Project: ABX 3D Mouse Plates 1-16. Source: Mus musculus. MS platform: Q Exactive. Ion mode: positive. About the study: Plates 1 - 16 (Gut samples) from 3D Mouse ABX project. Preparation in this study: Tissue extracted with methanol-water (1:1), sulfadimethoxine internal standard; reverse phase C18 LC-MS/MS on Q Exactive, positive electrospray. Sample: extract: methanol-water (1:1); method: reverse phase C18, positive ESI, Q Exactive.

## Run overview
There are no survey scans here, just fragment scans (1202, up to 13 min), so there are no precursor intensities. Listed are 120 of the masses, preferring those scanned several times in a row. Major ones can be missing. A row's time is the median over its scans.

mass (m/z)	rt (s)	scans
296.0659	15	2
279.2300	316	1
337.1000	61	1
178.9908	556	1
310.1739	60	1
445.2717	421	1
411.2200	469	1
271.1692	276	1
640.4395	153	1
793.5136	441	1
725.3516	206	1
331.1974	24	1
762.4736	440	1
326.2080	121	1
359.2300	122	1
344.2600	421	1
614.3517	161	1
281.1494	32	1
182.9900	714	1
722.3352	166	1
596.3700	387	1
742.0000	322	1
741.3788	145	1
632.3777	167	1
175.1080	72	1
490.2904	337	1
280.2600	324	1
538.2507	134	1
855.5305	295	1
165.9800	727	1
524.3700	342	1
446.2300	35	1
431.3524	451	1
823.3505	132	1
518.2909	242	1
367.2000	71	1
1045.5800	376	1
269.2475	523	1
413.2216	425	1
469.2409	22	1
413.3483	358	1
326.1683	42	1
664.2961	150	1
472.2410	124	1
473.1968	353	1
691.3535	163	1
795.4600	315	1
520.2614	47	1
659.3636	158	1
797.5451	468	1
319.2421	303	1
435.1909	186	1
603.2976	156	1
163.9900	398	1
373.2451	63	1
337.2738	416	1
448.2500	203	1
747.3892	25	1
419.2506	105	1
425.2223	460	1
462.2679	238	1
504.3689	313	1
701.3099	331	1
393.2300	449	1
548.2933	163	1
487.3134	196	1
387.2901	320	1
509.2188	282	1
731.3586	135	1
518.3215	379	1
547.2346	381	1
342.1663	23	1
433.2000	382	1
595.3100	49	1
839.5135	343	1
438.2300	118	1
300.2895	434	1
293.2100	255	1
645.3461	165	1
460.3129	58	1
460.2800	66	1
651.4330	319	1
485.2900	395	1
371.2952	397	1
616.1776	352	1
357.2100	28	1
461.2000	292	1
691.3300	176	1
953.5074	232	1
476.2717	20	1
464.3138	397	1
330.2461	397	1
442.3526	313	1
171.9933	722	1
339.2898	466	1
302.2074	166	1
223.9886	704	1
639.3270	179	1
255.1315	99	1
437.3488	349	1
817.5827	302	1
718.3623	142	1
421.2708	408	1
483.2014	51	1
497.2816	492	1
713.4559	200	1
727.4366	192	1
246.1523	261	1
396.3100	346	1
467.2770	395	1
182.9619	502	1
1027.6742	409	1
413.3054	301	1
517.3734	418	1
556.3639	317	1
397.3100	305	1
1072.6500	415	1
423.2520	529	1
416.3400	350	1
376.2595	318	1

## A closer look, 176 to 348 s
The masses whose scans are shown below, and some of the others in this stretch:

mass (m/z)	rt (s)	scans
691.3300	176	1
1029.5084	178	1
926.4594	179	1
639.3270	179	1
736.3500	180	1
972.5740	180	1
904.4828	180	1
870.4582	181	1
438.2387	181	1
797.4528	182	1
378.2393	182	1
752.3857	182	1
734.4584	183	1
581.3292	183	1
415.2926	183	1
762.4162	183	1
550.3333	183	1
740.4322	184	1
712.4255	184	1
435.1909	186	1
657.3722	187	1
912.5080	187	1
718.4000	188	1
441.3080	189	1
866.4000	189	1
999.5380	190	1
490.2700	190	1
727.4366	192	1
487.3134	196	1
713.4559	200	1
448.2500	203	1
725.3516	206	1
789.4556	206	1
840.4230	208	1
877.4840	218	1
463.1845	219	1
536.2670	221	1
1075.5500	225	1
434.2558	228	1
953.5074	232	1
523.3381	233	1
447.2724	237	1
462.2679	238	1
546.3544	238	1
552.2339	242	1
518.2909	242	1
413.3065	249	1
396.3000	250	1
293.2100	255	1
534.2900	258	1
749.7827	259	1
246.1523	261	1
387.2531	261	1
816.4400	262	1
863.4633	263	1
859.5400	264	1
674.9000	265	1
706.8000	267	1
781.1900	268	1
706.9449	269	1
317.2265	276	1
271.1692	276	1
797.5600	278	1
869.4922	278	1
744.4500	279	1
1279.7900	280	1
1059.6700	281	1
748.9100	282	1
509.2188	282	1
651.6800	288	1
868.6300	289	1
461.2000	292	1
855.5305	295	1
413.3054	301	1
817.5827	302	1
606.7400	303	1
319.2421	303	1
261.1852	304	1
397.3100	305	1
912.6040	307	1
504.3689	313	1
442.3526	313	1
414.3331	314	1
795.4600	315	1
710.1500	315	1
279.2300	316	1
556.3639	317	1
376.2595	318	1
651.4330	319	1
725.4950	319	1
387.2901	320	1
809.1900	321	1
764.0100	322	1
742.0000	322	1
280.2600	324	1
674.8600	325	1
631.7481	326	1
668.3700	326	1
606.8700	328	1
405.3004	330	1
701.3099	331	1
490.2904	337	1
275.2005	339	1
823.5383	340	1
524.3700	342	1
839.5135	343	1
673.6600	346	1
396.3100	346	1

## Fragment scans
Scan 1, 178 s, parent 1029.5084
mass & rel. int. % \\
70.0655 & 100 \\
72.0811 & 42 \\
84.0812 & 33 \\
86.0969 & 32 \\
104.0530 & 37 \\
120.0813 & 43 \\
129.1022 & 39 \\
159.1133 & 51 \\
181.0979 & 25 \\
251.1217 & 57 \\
Tentative composition C48H73N10O13S+. This scan alone may not settle the call.
Peak assignments:
m/z 159.1133 C7H15N2O2+
m/z 120.0813 C8H10N+
m/z 104.0530 C4H10NS+
m/z 86.0969 C5H12N+
m/z 84.0812 C5H10N+
m/z 72.0811 C4H10N+
m/z 70.0655 C4H8N+

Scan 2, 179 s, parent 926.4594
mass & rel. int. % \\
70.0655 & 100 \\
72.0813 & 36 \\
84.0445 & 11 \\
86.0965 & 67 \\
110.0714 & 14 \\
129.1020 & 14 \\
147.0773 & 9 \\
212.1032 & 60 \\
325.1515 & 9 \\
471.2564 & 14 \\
Tentative composition C39H69N9NaO13S+. Another ion of the same compound would help confirm this.
Peak assignments:
m/z 110.0714 C5H8N3+
m/z 86.0965 C5H12N+
m/z 84.0445 C4H6NO+
m/z 72.0813 C4H10N+
m/z 70.0655 C4H8N+

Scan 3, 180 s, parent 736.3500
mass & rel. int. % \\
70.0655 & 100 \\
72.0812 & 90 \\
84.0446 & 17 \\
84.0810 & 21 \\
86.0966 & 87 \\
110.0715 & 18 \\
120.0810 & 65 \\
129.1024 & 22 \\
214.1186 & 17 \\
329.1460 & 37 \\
Tentative composition C33H50N7O12+.
Peak assignments:
m/z 214.1186 C9H16N3O3+
m/z 120.0810 C8H10N+
m/z 110.0715 C5H8N3+
m/z 86.0966 C5H12N+
m/z 84.0810 C5H10N+
m/z 84.0446 C4H6NO+
m/z 72.0812 C4H10N+
m/z 70.0655 C4H8N+
Structure candidates for C33H49N7O12 [M+H]+, most likely first:
CCC(C)C(NC(=O)C(CC(=O)O)NC(=O)C(CC(N)=O)NC(=O)C(N)C(C)C)C(=O)NC(Cc1ccccc1)C(=O)NC(CCC(=O)O)C(=O)O (in silico) (0.10)
other (0.90)

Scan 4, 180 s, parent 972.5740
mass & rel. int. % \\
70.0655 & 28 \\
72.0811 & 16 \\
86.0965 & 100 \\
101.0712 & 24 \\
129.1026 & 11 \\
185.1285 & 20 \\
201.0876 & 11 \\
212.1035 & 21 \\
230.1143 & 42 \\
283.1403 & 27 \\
Fragments with one fitting formula: 101.0712 C4H9N2O+, 86.0965 C5H12N+, 72.0811 C4H10N+, 70.0655 C4H8N+. Often a marker: 86.0965 (leucine or isoleucine immonium), 70.0655 (proline immonium); isomers are possible. No formula scored well. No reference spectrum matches.

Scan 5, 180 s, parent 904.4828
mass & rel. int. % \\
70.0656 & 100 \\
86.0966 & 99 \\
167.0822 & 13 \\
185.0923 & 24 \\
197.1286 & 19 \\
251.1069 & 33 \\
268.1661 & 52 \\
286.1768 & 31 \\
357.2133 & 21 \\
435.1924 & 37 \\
Likely formula C39H69N9O13S ([M+H]+, ion C39H70N9O13S+).
Peak assignments:
m/z 86.0966 C5H12N+
m/z 70.0656 C4H8N+

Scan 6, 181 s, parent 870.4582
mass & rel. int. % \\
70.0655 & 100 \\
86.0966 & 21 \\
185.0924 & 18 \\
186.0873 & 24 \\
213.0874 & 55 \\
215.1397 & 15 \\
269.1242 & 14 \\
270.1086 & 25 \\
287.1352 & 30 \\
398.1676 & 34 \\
Likely formula C38H63N9O14 ([M+H]+, ion C38H64N9O14+). Class: Polypeptides.
Peak assignments:
m/z 270.1086 C11H16N3O5+
m/z 215.1397 C10H19N2O3+
m/z 213.0874 C9H13N2O4+
m/z 186.0873 C7H12N3O3+
m/z 185.0924 C8H13N2O3+
m/z 86.0966 C5H12N+
m/z 70.0655 C4H8N+

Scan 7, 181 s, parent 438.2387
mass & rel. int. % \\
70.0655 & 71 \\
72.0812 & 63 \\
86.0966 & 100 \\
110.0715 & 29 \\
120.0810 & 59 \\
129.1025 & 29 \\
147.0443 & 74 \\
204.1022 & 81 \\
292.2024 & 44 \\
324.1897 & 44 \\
Tentatively Dicoumaroyl Spermidine, O=C(C=Cc1ccc(O)cc1)NCCCCNCCCNC(=O)C=Cc1ccc(O)cc1 (C25H31N3O4, [M+H]+).
Peak assignments:
m/z 292.2024 C16H26N3O2+
m/z 204.1022 C12H14NO2+
m/z 147.0443 C9H7O2+
m/z 120.0810 C8H10N+
m/z 110.0715 C5H8N3+
m/z 86.0966 C5H12N+
m/z 72.0812 C4H10N+
m/z 70.0655 C4H8N+
Structure candidates for C25H31N3O4 [M+H]+, most likely first:
Dicoumaroyl Spermidine, O=C(C=Cc1ccc(O)cc1)NCCCCNCCCNC(=O)C=Cc1ccc(O)cc1 (0.66)
O=C1CC(c2ccc(O)cc2)NCCCN(C(=O)C=Cc2ccc(O)cc2)CCCCN1 (0.05)
NCCCNCCCCN(C(=O)C=Cc1ccc(O)cc1)C(=O)C=Cc1ccc(O)cc1 (0.03)
other (0.26)

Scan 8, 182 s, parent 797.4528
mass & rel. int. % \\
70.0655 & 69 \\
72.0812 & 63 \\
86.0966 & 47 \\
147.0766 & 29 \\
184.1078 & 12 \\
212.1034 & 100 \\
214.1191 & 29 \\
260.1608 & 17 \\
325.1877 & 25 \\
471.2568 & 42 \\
Likely formula C35H60N10O11 ([M+H]+, ion C35H61N10O11+).
Peak assignments:
m/z 260.1608 C11H22N3O4+
m/z 214.1191 C9H16N3O3+
m/z 212.1034 C9H14N3O3+
m/z 184.1078 C8H14N3O2+
m/z 147.0766 C5H11N2O3+
m/z 86.0966 C5H12N+
m/z 72.0812 C4H10N+
m/z 70.0655 C4H8N+

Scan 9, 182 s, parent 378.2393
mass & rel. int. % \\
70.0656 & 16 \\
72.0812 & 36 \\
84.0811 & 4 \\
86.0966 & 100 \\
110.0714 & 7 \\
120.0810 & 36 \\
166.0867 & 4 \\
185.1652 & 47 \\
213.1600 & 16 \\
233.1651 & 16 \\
Likely formula C20H31N3O4 ([M+H]+, ion C20H32N3O4+). Class: Polypeptides.
Peak assignments:
m/z 233.1651 C14H21N2O+
m/z 213.1600 C11H21N2O2+
m/z 185.1652 C10H21N2O+
m/z 166.0867 C9H12NO2+
m/z 120.0810 C8H10N+
m/z 110.0714 C5H8N3+
m/z 86.0966 C5H12N+
m/z 84.0811 C5H10N+
m/z 72.0812 C4H10N+
m/z 70.0656 C4H8N+
Structure candidates for C20H31N3O4 [M+H]+, most likely first:
Val-Leu-Phe, CC(C)CC(NC(=O)C(N)C(C)C)C(=O)NC(Cc1ccccc1)C(=O)O (0.19)
Val-Ile-Phe, CCC(C)C(NC(=O)C(N)C(C)C)C(=O)NC(Cc1ccccc1)C(=O)O (0.08)
other (0.73)

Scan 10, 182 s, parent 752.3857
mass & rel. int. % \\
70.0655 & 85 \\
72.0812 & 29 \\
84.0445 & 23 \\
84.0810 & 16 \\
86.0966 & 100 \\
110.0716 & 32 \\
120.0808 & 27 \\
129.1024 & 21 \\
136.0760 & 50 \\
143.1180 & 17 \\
Fragments with one fitting formula: 143.1180 C7H15N2O+, 136.0760 C8H10NO+, 120.0808 C8H10N+, 110.0716 C5H8N3+, 86.0966 C5H12N+, 84.0810 C5H10N+, 84.0445 C4H6NO+, 72.0812 C4H10N+, 70.0655 C4H8N+. Often a marker: 136.0760 (tyrosine immonium), 120.0808 (phenylalanine immonium), 110.0716 (histidine immonium); isomers are possible. No formula scored well. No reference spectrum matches.

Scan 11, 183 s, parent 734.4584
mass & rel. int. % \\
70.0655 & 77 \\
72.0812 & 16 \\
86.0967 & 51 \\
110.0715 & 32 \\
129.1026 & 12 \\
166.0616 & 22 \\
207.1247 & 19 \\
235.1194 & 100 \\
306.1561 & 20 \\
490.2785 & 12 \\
Likely formula C35H59N9O8 ([M+H]+, ion C35H60N9O8+). Class: Polypeptides. This scan alone may not settle the call.
Peak assignments:
m/z 235.1194 C11H15N4O2+
m/z 207.1247 C10H15N4O+
m/z 166.0616 C7H8N3O2+
m/z 110.0715 C5H8N3+
m/z 86.0967 C5H12N+
m/z 72.0812 C4H10N+
m/z 70.0655 C4H8N+

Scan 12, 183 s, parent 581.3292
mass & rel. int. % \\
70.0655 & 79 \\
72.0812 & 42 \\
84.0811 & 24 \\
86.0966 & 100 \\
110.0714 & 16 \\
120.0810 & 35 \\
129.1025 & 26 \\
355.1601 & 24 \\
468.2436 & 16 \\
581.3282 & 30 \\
Tentative composition C25H46N6NaO8+. Another ion of the same compound would help confirm this.
Peak assignments:
m/z 581.3282 precursor
m/z 468.2436 C19H35N5NaO7+
m/z 355.1601 C13H24N4NaO6+
m/z 120.0810 C8H10N+
m/z 110.0714 C5H8N3+
m/z 86.0966 C5H12N+
m/z 84.0811 C5H10N+
m/z 72.0812 C4H10N+
m/z 70.0655 C4H8N+

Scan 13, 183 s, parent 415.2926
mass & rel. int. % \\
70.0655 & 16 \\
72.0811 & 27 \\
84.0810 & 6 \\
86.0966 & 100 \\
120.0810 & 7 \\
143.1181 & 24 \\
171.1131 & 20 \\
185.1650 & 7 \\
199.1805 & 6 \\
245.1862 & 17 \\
Tentatively CC(C)CC(NC(=O)C(CC(C)C)NC(=O)C(NC(=O)C(C)N)C(C)C)C(=O)O or a related isomer (C20H38N4O5, [M+H]+).
Peak assignments:
m/z 245.1862 C12H25N2O3+
m/z 199.1805 C11H23N2O+
m/z 185.1650 C10H21N2O+
m/z 171.1131 C8H15N2O2+
m/z 143.1181 C7H15N2O+
m/z 120.0810 C8H10N+
m/z 86.0966 C5H12N+
m/z 84.0810 C5H10N+
m/z 72.0811 C4H10N+
m/z 70.0655 C4H8N+

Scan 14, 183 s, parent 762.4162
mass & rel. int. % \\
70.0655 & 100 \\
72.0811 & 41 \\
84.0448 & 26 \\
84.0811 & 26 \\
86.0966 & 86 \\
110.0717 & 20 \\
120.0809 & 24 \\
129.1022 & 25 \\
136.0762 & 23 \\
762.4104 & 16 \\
Fragments with one fitting formula: 136.0762 C8H10NO+, 120.0809 C8H10N+, 86.0966 C5H12N+, 84.0811 C5H10N+, 84.0448 C4H6NO+, 72.0811 C4H10N+, 70.0655 C4H8N+. Often a marker: 136.0762 (tyrosine immonium), 120.0809 (phenylalanine immonium), 86.0966 (leucine or isoleucine immonium); isomers are possible. No formula scored well. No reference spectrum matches.

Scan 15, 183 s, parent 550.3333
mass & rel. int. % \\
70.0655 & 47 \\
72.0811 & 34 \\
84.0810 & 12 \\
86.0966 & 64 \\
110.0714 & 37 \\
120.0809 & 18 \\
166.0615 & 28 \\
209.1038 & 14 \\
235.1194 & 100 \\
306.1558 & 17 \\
Likely formula C26H43N7O6 ([M+H]+, ion C26H44N7O6+). This scan alone may not settle the call.
Peak assignments:
m/z 306.1558 C14H20N5O3+
m/z 235.1194 C11H15N4O2+
m/z 209.1038 C9H13N4O2+
m/z 166.0615 C7H8N3O2+
m/z 120.0809 C8H10N+
m/z 110.0714 C5H8N3+
m/z 86.0966 C5H12N+
m/z 84.0810 C5H10N+
m/z 72.0811 C4H10N+
m/z 70.0655 C4H8N+

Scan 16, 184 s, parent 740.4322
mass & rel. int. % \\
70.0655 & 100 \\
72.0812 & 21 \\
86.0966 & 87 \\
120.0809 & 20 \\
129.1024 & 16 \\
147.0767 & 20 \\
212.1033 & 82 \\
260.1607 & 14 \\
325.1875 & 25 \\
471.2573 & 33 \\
Fragments with one fitting formula: 147.0767 C5H11N2O3+, 120.0809 C8H10N+, 86.0966 C5H12N+, 72.0812 C4H10N+, 70.0655 C4H8N+. Often a marker: 120.0809 (phenylalanine immonium), 86.0966 (leucine or isoleucine immonium), 70.0655 (proline immonium); isomers are possible. No formula scored well. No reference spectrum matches.

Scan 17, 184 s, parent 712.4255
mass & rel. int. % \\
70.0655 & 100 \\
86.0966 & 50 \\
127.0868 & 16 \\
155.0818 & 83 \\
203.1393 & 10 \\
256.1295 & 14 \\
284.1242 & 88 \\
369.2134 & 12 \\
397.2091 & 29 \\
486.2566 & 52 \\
Likely formula C33H57N7O10 ([M+H]+, ion C33H58N7O10+).
Peak assignments:
m/z 486.2566 C21H36N5O8+
m/z 284.1242 C12H18N3O5+
m/z 256.1295 C11H18N3O4+
m/z 203.1393 C9H19N2O3+
m/z 155.0818 C7H11N2O2+
m/z 127.0868 C6H11N2O+
m/z 86.0966 C5H12N+
m/z 70.0655 C4H8N+

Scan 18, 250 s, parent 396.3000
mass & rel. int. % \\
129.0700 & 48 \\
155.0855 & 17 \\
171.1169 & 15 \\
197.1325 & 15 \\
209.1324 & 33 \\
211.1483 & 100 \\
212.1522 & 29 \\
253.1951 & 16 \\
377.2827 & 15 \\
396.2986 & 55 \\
Fragments with one fitting formula: 171.1169 C13H15+, 155.0855 C12H11+, 129.0700 C10H9+. No formula scored well. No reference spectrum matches.

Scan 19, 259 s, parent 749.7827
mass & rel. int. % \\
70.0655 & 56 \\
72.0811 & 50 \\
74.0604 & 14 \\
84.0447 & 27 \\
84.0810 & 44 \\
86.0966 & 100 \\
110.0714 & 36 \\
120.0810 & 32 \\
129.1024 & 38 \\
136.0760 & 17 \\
Fragments with one fitting formula: 136.0760 C8H10NO+, 120.0810 C8H10N+, 110.0714 C5H8N3+, 86.0966 C5H12N+, 84.0810 C5H10N+, 84.0447 C4H6NO+, 74.0604 C3H8NO+, 72.0811 C4H10N+, 70.0655 C4H8N+. Often a marker: 136.0760 (tyrosine immonium), 120.0810 (phenylalanine immonium), 110.0714 (histidine immonium); isomers are possible. Candidate ion formulas, none certain: C49H101N2O2+, score 0.15. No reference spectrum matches.

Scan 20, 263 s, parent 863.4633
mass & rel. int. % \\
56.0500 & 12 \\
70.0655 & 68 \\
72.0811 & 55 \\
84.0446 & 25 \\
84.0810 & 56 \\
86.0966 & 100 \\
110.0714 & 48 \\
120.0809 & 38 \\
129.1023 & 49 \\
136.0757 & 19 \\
Fragments with one fitting formula: 136.0757 C8H10NO+, 120.0809 C8H10N+, 110.0714 C5H8N3+, 86.0966 C5H12N+, 84.0810 C5H10N+, 84.0446 C4H6NO+, 72.0811 C4H10N+, 70.0655 C4H8N+, 56.0500 C3H6N+. Often a marker: 136.0757 (tyrosine immonium), 120.0809 (phenylalanine immonium), 110.0714 (histidine immonium); isomers are possible. No formula scored well. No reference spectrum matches.

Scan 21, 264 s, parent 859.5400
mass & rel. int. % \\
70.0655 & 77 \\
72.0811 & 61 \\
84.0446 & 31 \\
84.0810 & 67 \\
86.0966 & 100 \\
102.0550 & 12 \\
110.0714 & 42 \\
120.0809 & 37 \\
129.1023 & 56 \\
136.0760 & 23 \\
Fragments with one fitting formula: 136.0760 C8H10NO+, 120.0809 C8H10N+, 110.0714 C5H8N3+, 102.0550 C4H8NO2+, 86.0966 C5H12N+, 84.0810 C5H10N+, 84.0446 C4H6NO+, 72.0811 C4H10N+, 70.0655 C4H8N+. Often a marker: 136.0760 (tyrosine immonium), 120.0809 (phenylalanine immonium), 110.0714 (histidine immonium); isomers are possible. No formula scored well. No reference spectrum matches.

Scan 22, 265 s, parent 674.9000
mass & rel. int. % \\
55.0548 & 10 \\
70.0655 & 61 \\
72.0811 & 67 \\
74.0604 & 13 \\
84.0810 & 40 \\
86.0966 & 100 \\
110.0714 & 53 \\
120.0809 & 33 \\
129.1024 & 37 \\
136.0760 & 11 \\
Fragments with one fitting formula: 136.0760 C8H10NO+, 120.0809 C8H10N+, 110.0714 C5H8N3+, 86.0966 C5H12N+, 84.0810 C5H10N+, 74.0604 C3H8NO+, 72.0811 C4H10N+, 70.0655 C4H8N+, 55.0548 C4H7+. Often a marker: 120.0809 (phenylalanine immonium), 110.0714 (histidine immonium), 86.0966 (leucine or isoleucine immonium); isomers are possible. No formula scored well. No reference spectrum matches.

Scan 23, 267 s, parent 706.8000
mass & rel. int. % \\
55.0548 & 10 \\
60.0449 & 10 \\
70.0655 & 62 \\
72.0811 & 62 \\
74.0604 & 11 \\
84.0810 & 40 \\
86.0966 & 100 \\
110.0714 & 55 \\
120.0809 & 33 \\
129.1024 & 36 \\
Fragments with one fitting formula: 120.0809 C8H10N+, 110.0714 C5H8N3+, 86.0966 C5H12N+, 84.0810 C5H10N+, 74.0604 C3H8NO+, 72.0811 C4H10N+, 70.0655 C4H8N+, 60.0449 C2H6NO+, 55.0548 C4H7+. Often a marker: 120.0809 (phenylalanine immonium), 110.0714 (histidine immonium), 86.0966 (leucine or isoleucine immonium); isomers are possible. No formula scored well. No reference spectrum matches.

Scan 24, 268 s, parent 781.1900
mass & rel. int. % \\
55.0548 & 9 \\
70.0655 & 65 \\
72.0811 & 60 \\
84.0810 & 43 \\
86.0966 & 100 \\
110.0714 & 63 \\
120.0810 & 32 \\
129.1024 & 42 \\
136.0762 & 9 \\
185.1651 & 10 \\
Fragments with one fitting formula: 136.0762 C8H10NO+, 120.0810 C8H10N+, 110.0714 C5H8N3+, 86.0966 C5H12N+, 84.0810 C5H10N+, 72.0811 C4H10N+, 70.0655 C4H8N+, 55.0548 C4H7+. Often a marker: 120.0810 (phenylalanine immonium), 110.0714 (histidine immonium), 86.0966 (leucine or isoleucine immonium); isomers are possible. No formula scored well. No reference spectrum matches.

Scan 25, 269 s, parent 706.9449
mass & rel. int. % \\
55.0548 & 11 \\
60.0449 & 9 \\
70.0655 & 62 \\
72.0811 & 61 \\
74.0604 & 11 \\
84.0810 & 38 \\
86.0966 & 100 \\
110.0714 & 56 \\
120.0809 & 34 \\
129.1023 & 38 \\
Fragments with one fitting formula: 120.0809 C8H10N+, 110.0714 C5H8N3+, 86.0966 C5H12N+, 84.0810 C5H10N+, 74.0604 C3H8NO+, 72.0811 C4H10N+, 70.0655 C4H8N+, 60.0449 C2H6NO+, 55.0548 C4H7+. Often a marker: 120.0809 (phenylalanine immonium), 110.0714 (histidine immonium), 86.0966 (leucine or isoleucine immonium); isomers are possible. No formula scored well. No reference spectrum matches.

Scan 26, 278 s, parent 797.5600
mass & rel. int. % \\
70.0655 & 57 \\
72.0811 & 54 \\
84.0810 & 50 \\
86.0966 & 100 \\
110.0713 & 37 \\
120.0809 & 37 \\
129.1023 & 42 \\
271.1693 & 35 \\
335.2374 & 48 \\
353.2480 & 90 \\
Fragments with one fitting formula: 120.0809 C8H10N+, 110.0713 C5H8N3+, 86.0966 C5H12N+, 84.0810 C5H10N+, 72.0811 C4H10N+, 70.0655 C4H8N+. Often a marker: 120.0809 (phenylalanine immonium), 110.0713 (histidine immonium), 86.0966 (leucine or isoleucine immonium); isomers are possible. No formula scored well. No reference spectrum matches.

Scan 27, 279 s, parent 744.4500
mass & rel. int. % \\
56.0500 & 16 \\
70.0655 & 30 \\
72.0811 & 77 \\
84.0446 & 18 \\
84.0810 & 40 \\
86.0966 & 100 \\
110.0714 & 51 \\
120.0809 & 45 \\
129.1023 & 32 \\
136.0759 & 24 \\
Fragments with one fitting formula: 136.0759 C8H10NO+, 120.0809 C8H10N+, 110.0714 C5H8N3+, 86.0966 C5H12N+, 84.0810 C5H10N+, 84.0446 C4H6NO+, 72.0811 C4H10N+, 70.0655 C4H8N+, 56.0500 C3H6N+. Often a marker: 136.0759 (tyrosine immonium), 120.0809 (phenylalanine immonium), 110.0714 (histidine immonium); isomers are possible. No formula scored well. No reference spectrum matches.

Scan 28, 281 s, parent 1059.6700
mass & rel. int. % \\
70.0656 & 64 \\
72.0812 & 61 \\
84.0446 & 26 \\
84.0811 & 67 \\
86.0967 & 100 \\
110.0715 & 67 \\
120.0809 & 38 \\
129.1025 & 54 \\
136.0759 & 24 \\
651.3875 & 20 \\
Fragments with one fitting formula: 136.0759 C8H10NO+, 120.0809 C8H10N+, 110.0715 C5H8N3+, 86.0967 C5H12N+, 84.0811 C5H10N+, 84.0446 C4H6NO+, 72.0812 C4H10N+, 70.0656 C4H8N+. Often a marker: 136.0759 (tyrosine immonium), 120.0809 (phenylalanine immonium), 110.0715 (histidine immonium); isomers are possible. No formula scored well. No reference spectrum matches.

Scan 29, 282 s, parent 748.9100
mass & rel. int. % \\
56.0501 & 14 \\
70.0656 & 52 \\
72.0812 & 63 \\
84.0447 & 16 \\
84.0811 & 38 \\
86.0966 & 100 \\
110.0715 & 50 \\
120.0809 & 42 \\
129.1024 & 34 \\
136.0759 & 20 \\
Fragments with one fitting formula: 136.0759 C8H10NO+, 120.0809 C8H10N+, 110.0715 C5H8N3+, 86.0966 C5H12N+, 84.0811 C5H10N+, 84.0447 C4H6NO+, 72.0812 C4H10N+, 70.0656 C4H8N+, 56.0501 C3H6N+. Often a marker: 136.0759 (tyrosine immonium), 120.0809 (phenylalanine immonium), 110.0715 (histidine immonium); isomers are possible. No formula scored well. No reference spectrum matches.

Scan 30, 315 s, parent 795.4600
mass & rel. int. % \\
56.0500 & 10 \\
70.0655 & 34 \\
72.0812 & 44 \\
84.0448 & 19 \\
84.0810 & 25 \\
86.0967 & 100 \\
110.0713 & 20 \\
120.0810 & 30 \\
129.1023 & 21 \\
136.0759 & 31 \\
Fragments with one fitting formula: 136.0759 C8H10NO+, 120.0810 C8H10N+, 110.0713 C5H8N3+, 86.0967 C5H12N+, 84.0810 C5H10N+, 84.0448 C4H6NO+, 72.0812 C4H10N+, 70.0655 C4H8N+, 56.0500 C3H6N+. Often a marker: 136.0759 (tyrosine immonium), 120.0810 (phenylalanine immonium), 110.0713 (histidine immonium); isomers are possible. No formula scored well. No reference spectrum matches.

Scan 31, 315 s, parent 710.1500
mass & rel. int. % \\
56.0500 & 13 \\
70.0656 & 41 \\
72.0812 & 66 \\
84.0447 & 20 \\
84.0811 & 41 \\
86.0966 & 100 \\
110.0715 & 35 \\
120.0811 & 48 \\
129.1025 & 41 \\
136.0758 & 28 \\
Fragments with one fitting formula: 136.0758 C8H10NO+, 120.0811 C8H10N+, 110.0715 C5H8N3+, 86.0966 C5H12N+, 84.0811 C5H10N+, 84.0447 C4H6NO+, 72.0812 C4H10N+, 70.0656 C4H8N+, 56.0500 C3H6N+. Often a marker: 136.0758 (tyrosine immonium), 120.0811 (phenylalanine immonium), 110.0715 (histidine immonium); isomers are possible. No formula scored well. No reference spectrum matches.

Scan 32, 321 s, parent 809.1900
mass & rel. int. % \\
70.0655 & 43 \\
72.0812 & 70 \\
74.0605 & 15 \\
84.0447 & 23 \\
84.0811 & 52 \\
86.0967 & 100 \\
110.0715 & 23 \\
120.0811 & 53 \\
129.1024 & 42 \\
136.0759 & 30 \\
Fragments with one fitting formula: 136.0759 C8H10NO+, 120.0811 C8H10N+, 110.0715 C5H8N3+, 86.0967 C5H12N+, 84.0811 C5H10N+, 84.0447 C4H6NO+, 74.0605 C3H8NO+, 72.0812 C4H10N+, 70.0655 C4H8N+. Often a marker: 136.0759 (tyrosine immonium), 120.0811 (phenylalanine immonium), 110.0715 (histidine immonium); isomers are possible. No formula scored well. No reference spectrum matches.

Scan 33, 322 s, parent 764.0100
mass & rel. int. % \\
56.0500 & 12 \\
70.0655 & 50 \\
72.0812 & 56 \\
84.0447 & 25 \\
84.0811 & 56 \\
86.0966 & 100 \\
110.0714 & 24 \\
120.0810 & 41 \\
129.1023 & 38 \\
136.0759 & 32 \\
Fragments with one fitting formula: 136.0759 C8H10NO+, 120.0810 C8H10N+, 110.0714 C5H8N3+, 86.0966 C5H12N+, 84.0811 C5H10N+, 84.0447 C4H6NO+, 72.0812 C4H10N+, 70.0655 C4H8N+, 56.0500 C3H6N+. Often a marker: 136.0759 (tyrosine immonium), 120.0810 (phenylalanine immonium), 110.0714 (histidine immonium); isomers are possible. No formula scored well. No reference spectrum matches.

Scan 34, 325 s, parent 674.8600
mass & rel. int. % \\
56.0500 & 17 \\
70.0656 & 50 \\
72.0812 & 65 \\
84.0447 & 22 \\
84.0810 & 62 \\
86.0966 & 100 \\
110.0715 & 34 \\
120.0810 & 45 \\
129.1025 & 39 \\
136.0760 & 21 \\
Fragments with one fitting formula: 136.0760 C8H10NO+, 120.0810 C8H10N+, 110.0715 C5H8N3+, 86.0966 C5H12N+, 84.0810 C5H10N+, 84.0447 C4H6NO+, 72.0812 C4H10N+, 70.0656 C4H8N+, 56.0500 C3H6N+. Often a marker: 136.0760 (tyrosine immonium), 120.0810 (phenylalanine immonium), 110.0715 (histidine immonium); isomers are possible. No formula scored well. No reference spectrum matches.

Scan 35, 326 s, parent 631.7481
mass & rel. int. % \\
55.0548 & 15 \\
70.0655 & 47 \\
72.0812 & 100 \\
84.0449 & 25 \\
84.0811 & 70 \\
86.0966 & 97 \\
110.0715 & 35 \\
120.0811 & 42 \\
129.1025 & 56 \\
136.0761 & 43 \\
Fragments with one fitting formula: 136.0761 C8H10NO+, 120.0811 C8H10N+, 110.0715 C5H8N3+, 86.0966 C5H12N+, 84.0811 C5H10N+, 84.0449 C4H6NO+, 72.0812 C4H10N+, 70.0655 C4H8N+, 55.0548 C4H7+. Often a marker: 136.0761 (tyrosine immonium), 120.0811 (phenylalanine immonium), 110.0715 (histidine immonium); isomers are possible. No formula scored well. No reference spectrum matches.

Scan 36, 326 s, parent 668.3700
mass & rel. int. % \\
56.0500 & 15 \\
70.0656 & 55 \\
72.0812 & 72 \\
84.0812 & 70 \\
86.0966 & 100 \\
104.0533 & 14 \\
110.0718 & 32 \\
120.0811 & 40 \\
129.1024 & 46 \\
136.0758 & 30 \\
Fragments with one fitting formula: 136.0758 C8H10NO+, 120.0811 C8H10N+, 86.0966 C5H12N+, 84.0812 C5H10N+, 72.0812 C4H10N+, 70.0656 C4H8N+, 56.0500 C3H6N+. Often a marker: 136.0758 (tyrosine immonium), 120.0811 (phenylalanine immonium), 86.0966 (leucine or isoleucine immonium); isomers are possible. No formula scored well. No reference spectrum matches.

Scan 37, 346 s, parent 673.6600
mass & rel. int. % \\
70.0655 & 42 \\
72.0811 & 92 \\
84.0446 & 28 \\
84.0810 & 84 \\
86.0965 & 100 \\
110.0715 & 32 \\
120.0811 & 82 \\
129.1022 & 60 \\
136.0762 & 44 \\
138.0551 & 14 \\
Candidate ion formulas, none certain: C44H85N2O2+, score 0.51. Under C44H85N2O2+: assigned product ions: 138.0551 C7H8NO2+, 136.0762 C8H10NO+, 120.0811 C8H10N+, 86.0965 C5H12N+, 84.0810 C5H10N+, 84.0446 C4H6NO+, 72.0811 C4H10N+, 70.0655 C4H8N+. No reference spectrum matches.

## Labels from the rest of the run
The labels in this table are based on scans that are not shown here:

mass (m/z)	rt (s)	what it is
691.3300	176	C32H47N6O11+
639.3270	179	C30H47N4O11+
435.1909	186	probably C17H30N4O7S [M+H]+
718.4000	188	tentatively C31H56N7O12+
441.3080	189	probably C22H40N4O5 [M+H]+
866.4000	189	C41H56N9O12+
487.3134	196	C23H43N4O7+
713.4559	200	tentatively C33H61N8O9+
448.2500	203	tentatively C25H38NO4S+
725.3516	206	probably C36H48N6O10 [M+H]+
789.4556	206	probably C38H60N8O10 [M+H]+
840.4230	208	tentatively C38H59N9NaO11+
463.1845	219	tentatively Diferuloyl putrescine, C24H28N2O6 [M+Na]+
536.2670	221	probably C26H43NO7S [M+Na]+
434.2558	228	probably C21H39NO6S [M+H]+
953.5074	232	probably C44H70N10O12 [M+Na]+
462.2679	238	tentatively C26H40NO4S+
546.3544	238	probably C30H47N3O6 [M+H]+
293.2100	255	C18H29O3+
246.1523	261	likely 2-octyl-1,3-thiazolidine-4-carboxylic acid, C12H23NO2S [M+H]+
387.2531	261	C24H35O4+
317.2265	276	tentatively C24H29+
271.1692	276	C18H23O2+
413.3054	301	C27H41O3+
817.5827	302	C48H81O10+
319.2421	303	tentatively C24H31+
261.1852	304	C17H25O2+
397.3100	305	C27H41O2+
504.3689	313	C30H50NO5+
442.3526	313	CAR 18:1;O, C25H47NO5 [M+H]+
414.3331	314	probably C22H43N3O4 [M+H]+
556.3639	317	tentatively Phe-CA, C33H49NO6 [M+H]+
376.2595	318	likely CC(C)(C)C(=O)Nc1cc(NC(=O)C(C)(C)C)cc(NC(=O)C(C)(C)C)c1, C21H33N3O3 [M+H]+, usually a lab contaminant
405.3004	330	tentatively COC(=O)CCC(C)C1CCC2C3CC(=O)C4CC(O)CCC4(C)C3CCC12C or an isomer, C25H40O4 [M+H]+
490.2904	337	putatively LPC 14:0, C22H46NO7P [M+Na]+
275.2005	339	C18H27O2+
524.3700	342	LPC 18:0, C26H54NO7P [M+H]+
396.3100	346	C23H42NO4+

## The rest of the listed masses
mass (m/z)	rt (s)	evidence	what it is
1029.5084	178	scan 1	tentatively C48H73N10O13S+
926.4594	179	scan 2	tentatively C39H69N9NaO13S+
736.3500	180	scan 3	tentatively C33H50N7O12+
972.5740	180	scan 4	no label
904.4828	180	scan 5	probably C39H69N9O13S [M+H]+
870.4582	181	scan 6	probably C38H63N9O14 [M+H]+
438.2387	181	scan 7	tentatively Dicoumaroyl Spermidine, C25H31N3O4 [M+H]+
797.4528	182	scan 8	probably C35H60N10O11 [M+H]+
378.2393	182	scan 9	probably C20H31N3O4 [M+H]+
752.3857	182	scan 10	no label
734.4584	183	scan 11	probably C35H59N9O8 [M+H]+
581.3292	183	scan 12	tentatively C25H46N6NaO8+
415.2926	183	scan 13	tentatively CC(C)CC(NC(=O)C(CC(C)C)NC(=O)C(NC(=O)C(C)N)C(C)C)C(=O)O or an isomer, C20H38N4O5 [M+H]+
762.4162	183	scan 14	no label
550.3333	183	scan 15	probably C26H43N7O6 [M+H]+
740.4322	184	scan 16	no label
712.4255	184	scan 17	probably C33H57N7O10 [M+H]+
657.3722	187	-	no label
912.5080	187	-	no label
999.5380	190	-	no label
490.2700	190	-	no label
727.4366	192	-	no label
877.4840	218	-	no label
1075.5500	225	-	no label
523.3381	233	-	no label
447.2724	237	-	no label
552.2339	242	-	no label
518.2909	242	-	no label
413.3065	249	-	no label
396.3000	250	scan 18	no label
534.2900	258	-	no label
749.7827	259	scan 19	no label
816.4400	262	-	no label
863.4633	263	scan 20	no label
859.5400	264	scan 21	no label
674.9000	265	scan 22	no label
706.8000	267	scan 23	no label
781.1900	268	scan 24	no label
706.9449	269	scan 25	no label
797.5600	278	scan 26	no label
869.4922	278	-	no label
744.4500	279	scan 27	no label
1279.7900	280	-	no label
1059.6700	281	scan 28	no label
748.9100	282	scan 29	no label
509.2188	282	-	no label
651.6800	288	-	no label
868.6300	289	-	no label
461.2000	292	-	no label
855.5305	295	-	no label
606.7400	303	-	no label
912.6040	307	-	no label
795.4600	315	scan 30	no label
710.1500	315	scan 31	no label
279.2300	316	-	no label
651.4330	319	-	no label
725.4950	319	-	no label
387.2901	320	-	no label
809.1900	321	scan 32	no label
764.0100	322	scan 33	no label
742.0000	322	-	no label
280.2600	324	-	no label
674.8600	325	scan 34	no label
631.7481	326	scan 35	no label
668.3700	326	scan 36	no label
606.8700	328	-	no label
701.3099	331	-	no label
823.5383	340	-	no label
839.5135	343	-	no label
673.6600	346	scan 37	no label